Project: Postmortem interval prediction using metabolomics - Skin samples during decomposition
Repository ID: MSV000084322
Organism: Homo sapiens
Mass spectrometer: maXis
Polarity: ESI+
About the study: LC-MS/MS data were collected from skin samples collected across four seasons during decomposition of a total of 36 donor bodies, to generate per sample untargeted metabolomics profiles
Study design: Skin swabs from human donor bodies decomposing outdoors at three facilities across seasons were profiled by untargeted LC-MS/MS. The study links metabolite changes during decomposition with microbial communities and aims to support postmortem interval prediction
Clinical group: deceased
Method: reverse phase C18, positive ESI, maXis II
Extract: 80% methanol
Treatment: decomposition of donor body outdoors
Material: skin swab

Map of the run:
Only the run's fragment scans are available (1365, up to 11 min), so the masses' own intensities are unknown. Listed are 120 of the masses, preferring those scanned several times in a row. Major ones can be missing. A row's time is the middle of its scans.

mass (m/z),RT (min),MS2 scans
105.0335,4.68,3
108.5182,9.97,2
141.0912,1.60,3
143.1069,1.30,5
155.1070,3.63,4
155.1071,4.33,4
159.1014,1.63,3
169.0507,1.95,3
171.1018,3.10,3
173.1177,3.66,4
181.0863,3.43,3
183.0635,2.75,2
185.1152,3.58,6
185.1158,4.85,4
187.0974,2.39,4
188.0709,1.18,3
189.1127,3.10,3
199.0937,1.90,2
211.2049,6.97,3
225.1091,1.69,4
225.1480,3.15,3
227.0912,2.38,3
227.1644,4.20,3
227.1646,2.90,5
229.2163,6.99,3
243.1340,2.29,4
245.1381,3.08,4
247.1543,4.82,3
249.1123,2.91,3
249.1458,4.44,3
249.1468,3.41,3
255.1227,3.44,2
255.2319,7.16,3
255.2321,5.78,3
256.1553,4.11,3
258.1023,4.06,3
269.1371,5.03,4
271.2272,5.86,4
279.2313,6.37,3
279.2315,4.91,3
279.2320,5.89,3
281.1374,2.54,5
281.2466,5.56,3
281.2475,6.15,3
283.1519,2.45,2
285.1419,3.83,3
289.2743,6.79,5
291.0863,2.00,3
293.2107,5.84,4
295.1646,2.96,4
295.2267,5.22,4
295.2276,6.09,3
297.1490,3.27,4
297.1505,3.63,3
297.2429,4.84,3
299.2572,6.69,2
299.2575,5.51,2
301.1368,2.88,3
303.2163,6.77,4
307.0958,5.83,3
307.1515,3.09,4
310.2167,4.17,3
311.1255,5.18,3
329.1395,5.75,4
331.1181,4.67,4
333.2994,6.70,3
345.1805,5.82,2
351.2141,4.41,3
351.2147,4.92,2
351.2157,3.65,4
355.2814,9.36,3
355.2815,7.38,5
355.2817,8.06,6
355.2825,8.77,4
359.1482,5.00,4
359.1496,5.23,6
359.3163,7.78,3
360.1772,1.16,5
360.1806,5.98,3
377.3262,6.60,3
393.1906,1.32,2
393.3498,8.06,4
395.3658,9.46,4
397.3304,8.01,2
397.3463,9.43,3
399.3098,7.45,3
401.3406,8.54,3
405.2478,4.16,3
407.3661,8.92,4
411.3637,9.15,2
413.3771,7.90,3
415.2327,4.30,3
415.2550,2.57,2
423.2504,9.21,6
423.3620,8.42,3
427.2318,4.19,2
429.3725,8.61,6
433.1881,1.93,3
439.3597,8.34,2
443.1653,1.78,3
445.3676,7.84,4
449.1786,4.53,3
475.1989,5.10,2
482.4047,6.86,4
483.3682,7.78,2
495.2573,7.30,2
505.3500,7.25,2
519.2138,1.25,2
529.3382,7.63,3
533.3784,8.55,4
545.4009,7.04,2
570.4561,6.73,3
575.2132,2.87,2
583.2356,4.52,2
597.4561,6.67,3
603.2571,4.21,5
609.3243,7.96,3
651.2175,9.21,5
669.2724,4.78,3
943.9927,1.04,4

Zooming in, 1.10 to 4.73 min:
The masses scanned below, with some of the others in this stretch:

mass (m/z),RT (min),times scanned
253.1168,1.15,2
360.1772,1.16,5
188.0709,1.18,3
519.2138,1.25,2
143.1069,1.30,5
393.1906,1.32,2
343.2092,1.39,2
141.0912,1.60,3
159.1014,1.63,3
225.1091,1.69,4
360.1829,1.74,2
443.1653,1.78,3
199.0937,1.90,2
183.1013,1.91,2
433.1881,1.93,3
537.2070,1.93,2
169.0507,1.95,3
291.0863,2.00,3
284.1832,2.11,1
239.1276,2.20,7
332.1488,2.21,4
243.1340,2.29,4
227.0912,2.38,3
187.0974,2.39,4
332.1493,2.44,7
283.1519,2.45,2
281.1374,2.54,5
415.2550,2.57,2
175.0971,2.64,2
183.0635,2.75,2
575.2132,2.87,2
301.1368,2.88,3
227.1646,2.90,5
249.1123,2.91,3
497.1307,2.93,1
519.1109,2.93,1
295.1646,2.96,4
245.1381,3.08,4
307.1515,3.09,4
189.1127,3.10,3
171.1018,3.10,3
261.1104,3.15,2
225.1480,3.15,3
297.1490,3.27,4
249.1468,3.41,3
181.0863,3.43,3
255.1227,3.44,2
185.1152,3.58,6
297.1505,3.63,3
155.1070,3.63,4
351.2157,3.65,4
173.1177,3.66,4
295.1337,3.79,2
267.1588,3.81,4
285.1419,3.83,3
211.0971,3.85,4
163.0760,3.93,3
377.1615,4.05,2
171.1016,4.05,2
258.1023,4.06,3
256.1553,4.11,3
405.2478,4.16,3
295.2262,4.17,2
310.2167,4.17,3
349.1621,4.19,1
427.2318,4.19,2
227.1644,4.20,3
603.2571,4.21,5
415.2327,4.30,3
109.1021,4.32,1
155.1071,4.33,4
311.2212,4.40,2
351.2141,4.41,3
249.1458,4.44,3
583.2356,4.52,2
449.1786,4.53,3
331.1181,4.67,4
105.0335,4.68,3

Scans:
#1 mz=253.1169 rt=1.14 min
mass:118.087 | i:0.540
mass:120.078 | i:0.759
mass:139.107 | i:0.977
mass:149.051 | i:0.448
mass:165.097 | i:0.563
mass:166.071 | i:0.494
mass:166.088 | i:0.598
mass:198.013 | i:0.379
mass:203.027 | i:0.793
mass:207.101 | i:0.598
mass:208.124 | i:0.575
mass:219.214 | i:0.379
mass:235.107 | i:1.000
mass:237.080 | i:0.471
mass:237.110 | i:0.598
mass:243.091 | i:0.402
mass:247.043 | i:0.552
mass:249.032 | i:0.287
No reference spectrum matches. No formula scored well. Losses from the precursor: H2O to 235.107. Low-mass fragments fit 118.087 C5H12NO2+.

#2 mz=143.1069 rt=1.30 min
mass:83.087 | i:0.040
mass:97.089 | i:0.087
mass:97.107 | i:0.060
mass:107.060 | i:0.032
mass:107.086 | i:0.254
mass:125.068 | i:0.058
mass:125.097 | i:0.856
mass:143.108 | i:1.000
C8H15O2+; most likely C8H14O2 as [M+H]+. No structure assigned. Class: Lactones.
Chance of each structure for C8H14O2 [M+H]+:
CCCC1CCCC(=O)O1, p=20%
gamma-Octanolactone, CCCCC1CCC(=O)O1, p=12%
something else, p=68%
Peak assignments:
107.086 = C8H11+ loss of 2 H2O
125.097 = C8H13O+ loss of H2O
143.108 = precursor

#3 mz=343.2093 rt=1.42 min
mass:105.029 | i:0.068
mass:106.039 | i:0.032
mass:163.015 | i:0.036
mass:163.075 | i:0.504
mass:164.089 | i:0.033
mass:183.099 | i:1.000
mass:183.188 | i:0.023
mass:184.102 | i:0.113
Composition C16H32NaO6+; not identified further.
Peak assignments:
163.075 = C10H11O2+
183.099 = C8H16NaO3+ loss of C8H16O3

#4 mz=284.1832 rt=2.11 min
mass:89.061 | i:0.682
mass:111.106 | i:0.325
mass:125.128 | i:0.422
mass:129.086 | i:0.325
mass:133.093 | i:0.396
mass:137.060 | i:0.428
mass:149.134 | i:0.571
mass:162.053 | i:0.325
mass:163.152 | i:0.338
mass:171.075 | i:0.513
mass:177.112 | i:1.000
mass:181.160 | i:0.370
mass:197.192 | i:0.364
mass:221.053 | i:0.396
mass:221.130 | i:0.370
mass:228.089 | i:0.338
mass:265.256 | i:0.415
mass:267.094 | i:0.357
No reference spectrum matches. Formula candidates: C15H26NO4+, score 0.18. Low-mass fragments fit 149.134 C11H17+, 89.061 C4H9O2+.

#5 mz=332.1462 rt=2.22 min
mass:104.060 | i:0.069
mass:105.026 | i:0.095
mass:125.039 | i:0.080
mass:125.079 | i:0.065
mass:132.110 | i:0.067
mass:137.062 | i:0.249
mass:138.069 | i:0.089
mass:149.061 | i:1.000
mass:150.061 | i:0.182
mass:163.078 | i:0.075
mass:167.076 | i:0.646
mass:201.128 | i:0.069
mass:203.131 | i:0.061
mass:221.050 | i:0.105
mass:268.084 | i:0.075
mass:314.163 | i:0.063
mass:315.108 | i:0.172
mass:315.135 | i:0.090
Best ion formula, uncertain: C18H22NO5+. This scan alone may not settle the call. Some main peaks are unassigned, so the spectrum may be mixed.

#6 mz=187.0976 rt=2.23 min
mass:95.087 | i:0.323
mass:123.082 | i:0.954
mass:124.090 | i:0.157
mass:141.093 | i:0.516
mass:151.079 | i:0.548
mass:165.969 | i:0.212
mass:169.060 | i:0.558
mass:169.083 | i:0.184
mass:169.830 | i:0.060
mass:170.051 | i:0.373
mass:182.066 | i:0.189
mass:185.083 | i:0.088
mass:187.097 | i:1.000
Composition C9H15O4+; not identified further. This scan alone may not settle the call.

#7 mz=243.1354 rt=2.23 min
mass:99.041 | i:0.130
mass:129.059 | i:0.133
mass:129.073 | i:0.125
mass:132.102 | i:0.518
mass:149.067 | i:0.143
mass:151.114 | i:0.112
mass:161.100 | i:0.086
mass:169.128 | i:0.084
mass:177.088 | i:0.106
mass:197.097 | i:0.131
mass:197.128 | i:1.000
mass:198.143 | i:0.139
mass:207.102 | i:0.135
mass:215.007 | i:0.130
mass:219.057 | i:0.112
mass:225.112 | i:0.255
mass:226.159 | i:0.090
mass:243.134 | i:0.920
C11H19N2O4+; most likely C11H18N2O4 as [M+H]+. No structure assigned. Class: Carboxylic acids and derivatives. This scan alone may not settle the call.
Peak assignments:
132.102 = C6H14NO2+ loss of C5H5NO2
177.088 = C6H13N2O4+ loss of C5H6
197.128 = C10H17N2O2+ loss of CH2O2
243.134 = precursor

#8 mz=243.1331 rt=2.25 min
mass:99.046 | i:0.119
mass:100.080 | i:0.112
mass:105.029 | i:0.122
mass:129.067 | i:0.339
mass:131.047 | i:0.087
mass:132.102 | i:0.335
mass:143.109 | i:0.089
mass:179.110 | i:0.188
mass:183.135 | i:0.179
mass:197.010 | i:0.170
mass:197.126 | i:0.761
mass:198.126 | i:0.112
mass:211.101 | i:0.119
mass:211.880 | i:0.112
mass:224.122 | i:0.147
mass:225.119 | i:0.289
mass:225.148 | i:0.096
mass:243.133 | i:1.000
C11H19N2O4+; most likely C11H18N2O4 as [M+H]+. No structure assigned.

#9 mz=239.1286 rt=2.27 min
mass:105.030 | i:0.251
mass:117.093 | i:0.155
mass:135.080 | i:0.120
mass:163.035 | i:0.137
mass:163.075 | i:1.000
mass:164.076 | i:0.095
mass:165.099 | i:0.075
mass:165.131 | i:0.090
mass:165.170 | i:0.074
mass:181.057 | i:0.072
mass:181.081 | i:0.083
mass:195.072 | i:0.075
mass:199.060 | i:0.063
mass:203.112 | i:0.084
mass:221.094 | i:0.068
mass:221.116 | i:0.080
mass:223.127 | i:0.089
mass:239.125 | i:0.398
C13H19O4+; most likely C13H18O4 as [M+H]+. No structure assigned. Class: Benzene and substituted derivatives. This scan alone may not settle the call.
Chance of each structure for C13H18O4 [M+H]+:
1-(2-hydroxypropoxy)propan-2-yl benzoate, CC(O)COCC(C)OC(=O)c1ccccc1, p=17%
1-(1-hydroxypropan-2-yloxy)propan-2-yl benzoate, CC(CO)OCC(C)OC(=O)c1ccccc1, p=8%
2-(2-hydroxypropoxy)propyl benzoate, CC(O)COC(C)COC(=O)c1ccccc1, p=8%
3-(3-hydroxypropoxy)propyl benzoate, O=C(OCCCOCCCO)c1ccccc1, p=5%
2-(1-hydroxypropan-2-yloxy)propyl benzoate, CC(CO)OC(C)COC(=O)c1ccccc1, p=4%
something else, p=58%
Peak assignments:
135.080 = C9H11O+ loss of C4H8O3
163.075 = C10H11O2+ loss of C3H8O2
221.116 = C13H17O3+ loss of H2O
239.125 = precursor

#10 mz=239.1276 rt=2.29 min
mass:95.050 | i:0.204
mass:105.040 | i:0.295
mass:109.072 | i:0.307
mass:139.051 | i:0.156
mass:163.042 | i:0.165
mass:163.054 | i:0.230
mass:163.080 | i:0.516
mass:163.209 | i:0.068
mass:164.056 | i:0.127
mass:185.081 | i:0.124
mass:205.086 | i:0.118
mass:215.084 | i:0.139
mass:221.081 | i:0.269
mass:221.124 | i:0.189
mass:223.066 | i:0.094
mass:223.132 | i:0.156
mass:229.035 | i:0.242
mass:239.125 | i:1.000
Best ion formula, uncertain: C13H19O4+. This scan alone may not settle the call.

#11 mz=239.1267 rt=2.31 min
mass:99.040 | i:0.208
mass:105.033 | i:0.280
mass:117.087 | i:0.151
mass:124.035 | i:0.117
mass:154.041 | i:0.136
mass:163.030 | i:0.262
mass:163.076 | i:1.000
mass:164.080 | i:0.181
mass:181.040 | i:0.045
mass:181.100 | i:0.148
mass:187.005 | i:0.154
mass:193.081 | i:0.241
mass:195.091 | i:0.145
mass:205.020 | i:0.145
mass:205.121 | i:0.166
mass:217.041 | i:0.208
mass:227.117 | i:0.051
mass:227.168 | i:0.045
Best ion formula, uncertain: C13H19O4+.

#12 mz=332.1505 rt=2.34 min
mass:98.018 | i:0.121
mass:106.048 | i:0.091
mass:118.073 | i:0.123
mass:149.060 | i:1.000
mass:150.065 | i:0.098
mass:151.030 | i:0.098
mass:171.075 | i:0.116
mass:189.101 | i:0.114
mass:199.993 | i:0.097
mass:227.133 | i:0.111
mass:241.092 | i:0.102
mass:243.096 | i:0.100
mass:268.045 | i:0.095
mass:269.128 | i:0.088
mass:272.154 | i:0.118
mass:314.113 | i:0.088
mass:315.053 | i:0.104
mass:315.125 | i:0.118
C18H22NO5+; most likely C18H18O5 as [M+NH4]+. No structure assigned. This scan alone may not settle the call.
Chance of each structure for C18H18O5 [M+NH4]+:
Diethylene glycol dibenzoate, O=C(OCCOCCOC(=O)c1ccccc1)c1ccccc1, p=32%
something else, p=68%
Peak assignments:
149.060 = C9H9O2+ loss of C9H13NO3
315.125 = C18H19O5+ loss of NH3

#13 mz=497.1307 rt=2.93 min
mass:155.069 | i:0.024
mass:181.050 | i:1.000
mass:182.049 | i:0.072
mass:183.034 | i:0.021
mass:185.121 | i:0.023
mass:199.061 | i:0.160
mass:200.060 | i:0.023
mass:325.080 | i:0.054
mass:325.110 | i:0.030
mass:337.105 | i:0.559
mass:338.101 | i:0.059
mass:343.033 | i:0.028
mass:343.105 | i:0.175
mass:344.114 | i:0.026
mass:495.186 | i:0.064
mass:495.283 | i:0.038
[M+H]+ of C22H24O13; a weak lead is COc1cc(C(=O)OCC2OC(Oc3cc(C(=O)O)ccc3O)C(O)C(O)C2O)cc(OC)c1O or something close to it. Class: Tannins.
Peak assignments:
181.050 = C9H9O4+
199.061 = C9H11O5+
325.080 = C11H17O11+ loss of C11H8O2
337.105 = C20H17O5+
343.105 = C15H19O9+ loss of C7H6O4

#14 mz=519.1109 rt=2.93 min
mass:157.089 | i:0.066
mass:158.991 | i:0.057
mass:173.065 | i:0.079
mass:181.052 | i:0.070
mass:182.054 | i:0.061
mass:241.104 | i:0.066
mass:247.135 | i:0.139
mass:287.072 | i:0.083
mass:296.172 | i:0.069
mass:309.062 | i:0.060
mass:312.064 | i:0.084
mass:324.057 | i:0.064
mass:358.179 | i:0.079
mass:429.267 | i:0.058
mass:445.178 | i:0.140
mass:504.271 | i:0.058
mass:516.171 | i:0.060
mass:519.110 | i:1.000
Elutes with scan 13, and together they fit one molecule, C22H24O13, as [M+H]+ there and [M+Na]+ here. That would make the ion C22H24NaO13+.

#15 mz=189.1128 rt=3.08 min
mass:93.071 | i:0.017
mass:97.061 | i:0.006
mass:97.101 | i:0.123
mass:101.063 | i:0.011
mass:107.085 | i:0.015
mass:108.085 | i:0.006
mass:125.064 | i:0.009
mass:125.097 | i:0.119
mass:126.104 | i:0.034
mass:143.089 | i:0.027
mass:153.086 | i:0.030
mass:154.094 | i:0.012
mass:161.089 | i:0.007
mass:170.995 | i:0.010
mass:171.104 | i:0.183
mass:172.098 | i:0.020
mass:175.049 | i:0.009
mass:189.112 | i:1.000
C9H16O4, [M+H]+: Azelaic acid or an isomer (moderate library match). O=C(O)CCCCCCCC(=O)O In shorthand, FA 9:1;O2. Belongs to Fatty Acyls.
Peak assignments:
93.071 = C7H9+
97.101 = C7H13+ loss of C2H4O4
107.085 = C8H11+
125.097 = C8H13O+ loss of CH2O2 + H2O
171.104 = C9H15O3+ loss of H2O
189.112 = precursor

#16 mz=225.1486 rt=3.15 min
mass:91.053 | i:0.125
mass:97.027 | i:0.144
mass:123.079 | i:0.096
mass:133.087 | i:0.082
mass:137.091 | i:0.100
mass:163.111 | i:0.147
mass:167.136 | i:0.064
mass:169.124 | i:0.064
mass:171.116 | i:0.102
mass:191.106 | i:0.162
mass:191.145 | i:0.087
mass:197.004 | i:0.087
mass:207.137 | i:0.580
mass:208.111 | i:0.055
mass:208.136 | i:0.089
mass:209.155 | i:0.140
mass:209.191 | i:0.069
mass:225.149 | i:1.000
Composition C13H21O3+; not identified further.
Peak assignments:
91.053 = C7H7+ loss of C6H14O3
123.079 = C8H11O+ loss of C5H10O2
163.111 = C11H15O+ loss of C2H6O2
169.124 = C10H17O2+ loss of C3H4O
171.116 = C13H15+ loss of 3 H2O
191.106 = C12H15O2+
207.137 = C13H19O2+ loss of H2O
225.149 = precursor

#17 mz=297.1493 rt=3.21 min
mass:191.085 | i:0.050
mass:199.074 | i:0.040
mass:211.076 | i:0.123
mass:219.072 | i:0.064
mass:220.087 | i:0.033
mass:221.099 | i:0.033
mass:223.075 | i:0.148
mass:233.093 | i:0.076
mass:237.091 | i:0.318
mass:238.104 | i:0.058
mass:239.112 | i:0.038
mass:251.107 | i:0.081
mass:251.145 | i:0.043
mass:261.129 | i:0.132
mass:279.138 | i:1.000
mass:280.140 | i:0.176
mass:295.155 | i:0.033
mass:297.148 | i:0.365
Composition C19H21O3+; not identified further.
Peak assignments:
191.085 = C15H11+ loss of C4H10O3
199.074 = C13H11O2+ loss of C6H10O
211.076 = C14H11O2+ loss of C5H10O
223.075 = C15H11O2+ loss of C4H10O
237.091 = C16H13O2+ loss of C3H8O
251.107 = C17H15O2+ loss of C2H6O
251.145 = C18H19O+ loss of CH2O2
261.129 = C19H17O+ loss of 2 H2O
279.138 = C19H19O2+ loss of H2O
297.148 = precursor

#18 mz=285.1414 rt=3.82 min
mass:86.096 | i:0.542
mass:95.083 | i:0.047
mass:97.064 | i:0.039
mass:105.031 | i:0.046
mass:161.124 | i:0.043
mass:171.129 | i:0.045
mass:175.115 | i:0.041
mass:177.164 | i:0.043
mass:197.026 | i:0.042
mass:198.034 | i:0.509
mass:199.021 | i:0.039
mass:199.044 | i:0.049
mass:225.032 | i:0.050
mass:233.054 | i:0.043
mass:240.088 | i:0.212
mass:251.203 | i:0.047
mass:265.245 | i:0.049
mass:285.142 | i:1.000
Tentatively Promethazine, CC(CN1c2ccccc2Sc2ccccc21)N(C)C (C17H20N2S, [M+H]+).

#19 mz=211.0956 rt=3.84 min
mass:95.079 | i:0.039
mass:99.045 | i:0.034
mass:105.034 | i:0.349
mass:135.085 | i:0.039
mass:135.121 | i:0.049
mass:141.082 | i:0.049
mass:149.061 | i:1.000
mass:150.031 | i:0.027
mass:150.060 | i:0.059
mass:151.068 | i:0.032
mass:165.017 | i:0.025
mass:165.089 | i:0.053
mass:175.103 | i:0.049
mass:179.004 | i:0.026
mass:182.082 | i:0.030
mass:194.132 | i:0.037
[M+H]+ of C11H14O4, probably 2-(2-Hydroxyethoxy)ethyl benzoate, O=C(OCCOCCO)c1ccccc1. Class: Benzene and substituted derivatives. This scan alone may not settle the call.
Chance of each structure for C11H14O4 [M+H]+:
2-(2-Hydroxyethoxy)ethyl benzoate, O=C(OCCOCCO)c1ccccc1, p=77%
something else, p=23%
Peak assignments:
105.034 = C7H5O+ benzoyl
149.061 = C9H9O2+ (piece *CCOC(=O)c1ccccc1)
165.089 = C10H13O2+ loss of CH2O2

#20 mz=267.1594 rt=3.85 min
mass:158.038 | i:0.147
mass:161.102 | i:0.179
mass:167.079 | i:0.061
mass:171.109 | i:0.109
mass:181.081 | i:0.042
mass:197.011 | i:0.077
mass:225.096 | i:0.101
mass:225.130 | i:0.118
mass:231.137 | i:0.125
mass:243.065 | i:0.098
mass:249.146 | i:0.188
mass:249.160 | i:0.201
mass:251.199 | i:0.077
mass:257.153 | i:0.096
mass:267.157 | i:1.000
Best ion formula, uncertain: C15H23O4+. This scan alone may not settle the call.

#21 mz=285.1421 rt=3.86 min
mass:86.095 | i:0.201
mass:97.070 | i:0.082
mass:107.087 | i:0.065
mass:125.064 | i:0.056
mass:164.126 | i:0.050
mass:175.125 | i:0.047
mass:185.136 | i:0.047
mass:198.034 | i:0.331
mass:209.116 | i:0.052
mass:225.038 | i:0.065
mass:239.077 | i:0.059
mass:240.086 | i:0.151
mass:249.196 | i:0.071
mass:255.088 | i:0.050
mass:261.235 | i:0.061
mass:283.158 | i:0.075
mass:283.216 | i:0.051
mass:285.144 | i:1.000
Composition C17H21N2S+; not identified further.

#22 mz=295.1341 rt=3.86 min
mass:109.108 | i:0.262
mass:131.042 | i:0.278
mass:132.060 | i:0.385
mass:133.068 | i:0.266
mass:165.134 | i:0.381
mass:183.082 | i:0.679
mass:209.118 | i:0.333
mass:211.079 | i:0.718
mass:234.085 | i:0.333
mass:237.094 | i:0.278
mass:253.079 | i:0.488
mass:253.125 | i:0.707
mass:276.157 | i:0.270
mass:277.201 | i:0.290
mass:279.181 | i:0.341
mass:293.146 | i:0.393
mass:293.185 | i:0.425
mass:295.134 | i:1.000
Best ion formula, uncertain: C19H19O3+. This scan alone may not settle the call. Some main peaks are unassigned, so the spectrum may be mixed.

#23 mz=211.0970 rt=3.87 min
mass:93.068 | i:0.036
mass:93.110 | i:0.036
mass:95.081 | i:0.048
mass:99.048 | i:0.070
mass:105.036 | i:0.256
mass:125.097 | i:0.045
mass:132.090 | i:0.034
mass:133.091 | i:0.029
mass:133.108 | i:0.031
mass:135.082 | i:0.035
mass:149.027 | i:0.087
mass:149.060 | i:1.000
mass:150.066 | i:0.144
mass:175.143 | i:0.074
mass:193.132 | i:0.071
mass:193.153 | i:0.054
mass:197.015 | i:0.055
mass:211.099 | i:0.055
[M+H]+ of C11H14O4, probably 2-(2-Hydroxyethoxy)ethyl benzoate, O=C(OCCOCCO)c1ccccc1. Class: Benzene and substituted derivatives. This scan alone may not settle the call.
Chance of each structure for C11H14O4 [M+H]+:
2-(2-Hydroxyethoxy)ethyl benzoate, O=C(OCCOCCO)c1ccccc1, p=76%
something else, p=24%
Peak assignments:
125.097 = C8H13O+ loss of C3H2O3
149.060 = C9H9O2+ (piece *CCOC(=O)c1ccccc1)
211.099 = precursor

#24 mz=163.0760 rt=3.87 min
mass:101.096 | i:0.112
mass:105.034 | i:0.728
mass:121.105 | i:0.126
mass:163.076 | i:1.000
C10H11O2+; most likely C10H10O2 as [M+H]+. No structure assigned. This scan alone may not settle the call.
Chance of each structure for C10H10O2 [M+H]+:
Allyl benzoate, C=CCOC(=O)c1ccccc1, p=12%
Benzoylacetone, CC(=O)CC(=O)c1ccccc1, p=7%
[6-(2-methoxyethenyl)cyclohexa-2,4-dien-1-ylidene]methanone, COC=CC1C=CC=CC1=C=O, p=3%
something else, p=78%
Peak assignments:
105.034 = C7H5O+ loss of C3H6O
163.076 = precursor

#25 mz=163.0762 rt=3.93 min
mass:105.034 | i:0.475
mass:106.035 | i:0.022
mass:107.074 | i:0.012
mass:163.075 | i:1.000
Composition C10H11O2+; not identified further. May be an in-source fragment.
Peak assignments:
105.034 = C7H5O+ loss of C3H6O
163.075 = precursor

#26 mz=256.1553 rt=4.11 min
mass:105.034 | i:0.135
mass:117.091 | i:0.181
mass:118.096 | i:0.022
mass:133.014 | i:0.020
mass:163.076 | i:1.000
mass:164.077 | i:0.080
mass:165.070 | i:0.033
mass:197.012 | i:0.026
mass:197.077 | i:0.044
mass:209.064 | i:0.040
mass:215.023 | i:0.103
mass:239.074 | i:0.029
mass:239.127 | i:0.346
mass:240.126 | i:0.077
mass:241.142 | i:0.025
C13H22NO4+; most likely C13H18O4 as [M+NH4]+. No structure assigned. Class: Benzene and substituted derivatives.
Chance of each structure for C13H18O4 [M+NH4]+:
1-(2-hydroxypropoxy)propan-2-yl benzoate, CC(O)COCC(C)OC(=O)c1ccccc1, p=28%
1-(1-hydroxypropan-2-yloxy)propan-2-yl benzoate, CC(CO)OCC(C)OC(=O)c1ccccc1, p=9%
2-(2-hydroxypropoxy)propyl benzoate, CC(O)COC(C)COC(=O)c1ccccc1, p=7%
2-(1-hydroxypropan-2-yloxy)propyl benzoate, CC(CO)OC(C)COC(=O)c1ccccc1, p=3%
something else, p=53%
Peak assignments:
105.034 = C7H5O+
117.091 = C6H13O2+ loss of C7H9NO2
163.076 = C10H11O2+
239.127 = C13H19O4+ loss of NH3

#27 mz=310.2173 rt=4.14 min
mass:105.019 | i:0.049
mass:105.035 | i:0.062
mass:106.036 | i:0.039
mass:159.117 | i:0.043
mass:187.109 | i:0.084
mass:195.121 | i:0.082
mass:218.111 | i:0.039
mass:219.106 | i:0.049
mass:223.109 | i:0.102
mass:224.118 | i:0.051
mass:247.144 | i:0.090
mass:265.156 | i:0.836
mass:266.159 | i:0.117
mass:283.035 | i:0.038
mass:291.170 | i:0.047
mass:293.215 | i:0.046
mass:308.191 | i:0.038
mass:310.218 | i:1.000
Composition C21H28NO+; not identified further. Class: Benzene and substituted derivatives.
Peak assignments:
105.035 = C7H5O+
159.117 = C12H15+ loss of C9H13NO
265.156 = C19H21O+ loss of C2H7N
310.218 = precursor

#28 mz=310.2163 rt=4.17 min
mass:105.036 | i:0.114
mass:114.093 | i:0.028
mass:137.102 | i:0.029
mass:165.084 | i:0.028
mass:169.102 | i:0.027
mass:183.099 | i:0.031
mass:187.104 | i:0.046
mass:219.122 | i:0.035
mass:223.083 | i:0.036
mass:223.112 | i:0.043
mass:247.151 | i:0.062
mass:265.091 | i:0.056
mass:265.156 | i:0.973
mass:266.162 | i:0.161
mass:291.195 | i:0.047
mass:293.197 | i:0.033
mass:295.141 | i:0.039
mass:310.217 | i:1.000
Best ion formula, uncertain: C21H28NO+.

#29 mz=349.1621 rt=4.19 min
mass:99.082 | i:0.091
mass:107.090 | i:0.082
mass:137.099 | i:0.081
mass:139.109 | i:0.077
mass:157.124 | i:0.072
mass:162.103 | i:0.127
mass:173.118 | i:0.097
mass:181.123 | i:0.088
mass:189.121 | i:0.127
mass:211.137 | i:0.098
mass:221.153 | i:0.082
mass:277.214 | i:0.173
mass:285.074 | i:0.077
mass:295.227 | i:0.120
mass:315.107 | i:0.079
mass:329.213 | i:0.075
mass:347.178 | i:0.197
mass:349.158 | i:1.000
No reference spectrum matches. No formula scored well. Low-mass fragments fit 157.124 C9H17O2+, 99.082 C6H11O+.

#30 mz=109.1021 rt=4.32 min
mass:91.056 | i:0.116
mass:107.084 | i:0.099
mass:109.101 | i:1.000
Composition C8H13+; not identified further. May be an in-source fragment.

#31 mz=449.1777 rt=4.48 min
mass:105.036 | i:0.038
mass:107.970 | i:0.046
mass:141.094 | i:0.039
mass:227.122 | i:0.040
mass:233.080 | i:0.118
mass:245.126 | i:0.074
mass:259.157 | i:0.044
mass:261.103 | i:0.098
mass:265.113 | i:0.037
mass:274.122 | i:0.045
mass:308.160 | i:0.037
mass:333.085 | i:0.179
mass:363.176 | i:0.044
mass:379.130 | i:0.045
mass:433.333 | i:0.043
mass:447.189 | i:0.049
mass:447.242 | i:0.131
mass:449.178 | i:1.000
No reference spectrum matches. No formula scored well. Losses from the precursor: C3H2O3 to 363.176, C2H8NO4P to 308.160.

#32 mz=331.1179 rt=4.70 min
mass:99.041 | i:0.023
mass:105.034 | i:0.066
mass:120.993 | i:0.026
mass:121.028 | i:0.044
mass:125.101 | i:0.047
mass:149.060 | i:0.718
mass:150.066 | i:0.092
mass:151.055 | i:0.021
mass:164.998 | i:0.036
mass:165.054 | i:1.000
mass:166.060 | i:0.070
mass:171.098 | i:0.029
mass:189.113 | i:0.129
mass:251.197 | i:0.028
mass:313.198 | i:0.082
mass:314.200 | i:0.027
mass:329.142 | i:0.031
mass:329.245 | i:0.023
C18H19O6+; most likely C18H18O6 as [M+H]+. No structure assigned. Class: Benzene and substituted derivatives.
Chance of each structure for C18H18O6 [M+H]+:
O=C(OCCOCCOC(=O)c1ccc(O)cc1)c1ccccc1 (in silico), p=9%
O=C(OCCOCCOC(=O)c1ccccc1O)c1ccccc1 (in silico), p=5%
something else, p=86%
Peak assignments:
105.034 = C7H5O+
121.028 = C7H5O2+
149.060 = C9H9O2+ loss of C9H10O4
165.054 = C9H9O3+ loss of C9H10O3

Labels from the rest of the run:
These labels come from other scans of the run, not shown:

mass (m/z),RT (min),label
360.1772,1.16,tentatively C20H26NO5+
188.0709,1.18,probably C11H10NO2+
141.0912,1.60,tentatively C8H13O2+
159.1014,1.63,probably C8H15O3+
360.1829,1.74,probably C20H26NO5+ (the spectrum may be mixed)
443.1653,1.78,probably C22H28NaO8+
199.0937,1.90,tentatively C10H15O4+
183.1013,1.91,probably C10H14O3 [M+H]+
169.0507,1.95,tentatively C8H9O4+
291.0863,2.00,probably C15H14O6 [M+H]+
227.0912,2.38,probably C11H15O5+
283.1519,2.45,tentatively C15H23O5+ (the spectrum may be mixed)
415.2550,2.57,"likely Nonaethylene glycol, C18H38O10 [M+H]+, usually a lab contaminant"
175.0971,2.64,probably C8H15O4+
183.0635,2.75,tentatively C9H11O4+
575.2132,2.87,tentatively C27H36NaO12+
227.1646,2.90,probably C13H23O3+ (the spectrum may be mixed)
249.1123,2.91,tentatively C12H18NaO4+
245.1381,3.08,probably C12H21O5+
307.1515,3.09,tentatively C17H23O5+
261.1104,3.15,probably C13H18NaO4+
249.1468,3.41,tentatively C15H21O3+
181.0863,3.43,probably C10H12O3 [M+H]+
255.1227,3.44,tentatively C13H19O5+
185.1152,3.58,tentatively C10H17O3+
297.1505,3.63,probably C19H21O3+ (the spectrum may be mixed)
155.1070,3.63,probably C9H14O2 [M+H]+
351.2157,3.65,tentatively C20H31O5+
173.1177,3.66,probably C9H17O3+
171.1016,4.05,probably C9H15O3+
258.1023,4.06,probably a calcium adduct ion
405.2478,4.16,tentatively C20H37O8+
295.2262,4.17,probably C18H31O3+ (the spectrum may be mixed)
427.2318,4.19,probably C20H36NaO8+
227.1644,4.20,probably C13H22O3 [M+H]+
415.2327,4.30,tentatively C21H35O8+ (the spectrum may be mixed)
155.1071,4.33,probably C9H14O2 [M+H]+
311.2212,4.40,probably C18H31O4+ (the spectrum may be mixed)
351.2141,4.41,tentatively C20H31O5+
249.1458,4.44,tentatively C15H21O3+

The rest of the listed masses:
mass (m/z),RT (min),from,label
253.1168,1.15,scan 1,unassigned
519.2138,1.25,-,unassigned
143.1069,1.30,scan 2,probably C8H14O2 [M+H]+
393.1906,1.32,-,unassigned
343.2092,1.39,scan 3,C16H32NaO6+
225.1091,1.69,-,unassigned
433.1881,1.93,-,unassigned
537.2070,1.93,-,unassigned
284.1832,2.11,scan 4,unassigned
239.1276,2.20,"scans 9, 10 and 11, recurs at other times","probably C13H18O4 [M+H]+ (perhaps background, or a peak's tail)"
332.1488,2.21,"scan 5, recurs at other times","tentatively C18H22NO5+ (the spectrum may be mixed) (perhaps background, or a peak's tail)"
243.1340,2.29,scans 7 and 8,probably C11H18N2O4 [M+H]+
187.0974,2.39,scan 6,probably C9H15O4+
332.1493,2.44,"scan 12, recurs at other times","probably C18H18O5 [M+NH4]+ (perhaps background, or a peak's tail)"
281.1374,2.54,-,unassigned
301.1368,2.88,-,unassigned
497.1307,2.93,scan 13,"tentatively COc1cc(C(=O)OCC2OC(Oc3cc(C(=O)O)ccc3O)C(O)C(O)C2O)cc(OC)c1O or an isomer, C22H24O13 [M+H]+"
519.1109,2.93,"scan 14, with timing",probably [M+Na]+ of the molecule that gives 497.1307 (C22H24O13)
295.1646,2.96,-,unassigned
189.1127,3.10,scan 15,"tentatively Azelaic acid or an isomer, C9H16O4 [M+H]+"
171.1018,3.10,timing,probably [M+H-H2O]+ of the molecule that gives 189.1127 (tentatively Azelaic acid or an isomer)
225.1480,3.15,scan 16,C13H21O3+
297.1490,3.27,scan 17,C19H21O3+
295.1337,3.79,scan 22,tentatively C19H19O3+ (the spectrum may be mixed)
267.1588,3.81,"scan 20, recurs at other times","tentatively C15H23O4+ (perhaps background, or a peak's tail)"
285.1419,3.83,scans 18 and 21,"tentatively Promethazine, C17H20N2S [M+H]+"
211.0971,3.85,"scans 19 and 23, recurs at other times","likely 2-(2-Hydroxyethoxy)ethyl benzoate, C11H14O4 [M+H]+, usually a lab contaminant (perhaps background, or a peak's tail)"
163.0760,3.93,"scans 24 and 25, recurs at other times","probably C10H10O2 [M+H]+ (perhaps background, or a peak's tail)"
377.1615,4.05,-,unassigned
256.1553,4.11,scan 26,probably C13H18O4 [M+NH4]+
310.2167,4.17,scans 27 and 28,C21H28NO+
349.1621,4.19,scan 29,unassigned
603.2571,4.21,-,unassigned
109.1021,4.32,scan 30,probably C8H13+
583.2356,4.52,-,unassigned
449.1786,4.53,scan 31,unassigned
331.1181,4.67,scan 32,probably C18H18O6 [M+H]+
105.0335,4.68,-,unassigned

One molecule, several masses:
- At 2.93 min, 2 masses probably come from one molecule, tentatively COc1cc(C(=O)OCC2OC(Oc3cc(C(=O)O)ccc3O)C(O)C(O)C2O)cc(OC)c1O or an isomer (C22H24O13): 497.1307 [M+H]+ and 519.1109 [M+Na]+.
- At 3.10 min, 2 masses probably come from one molecule, tentatively Azelaic acid or an isomer (C9H16O4): 189.1127 [M+H]+ and 171.1018 [M+H-H2O]+.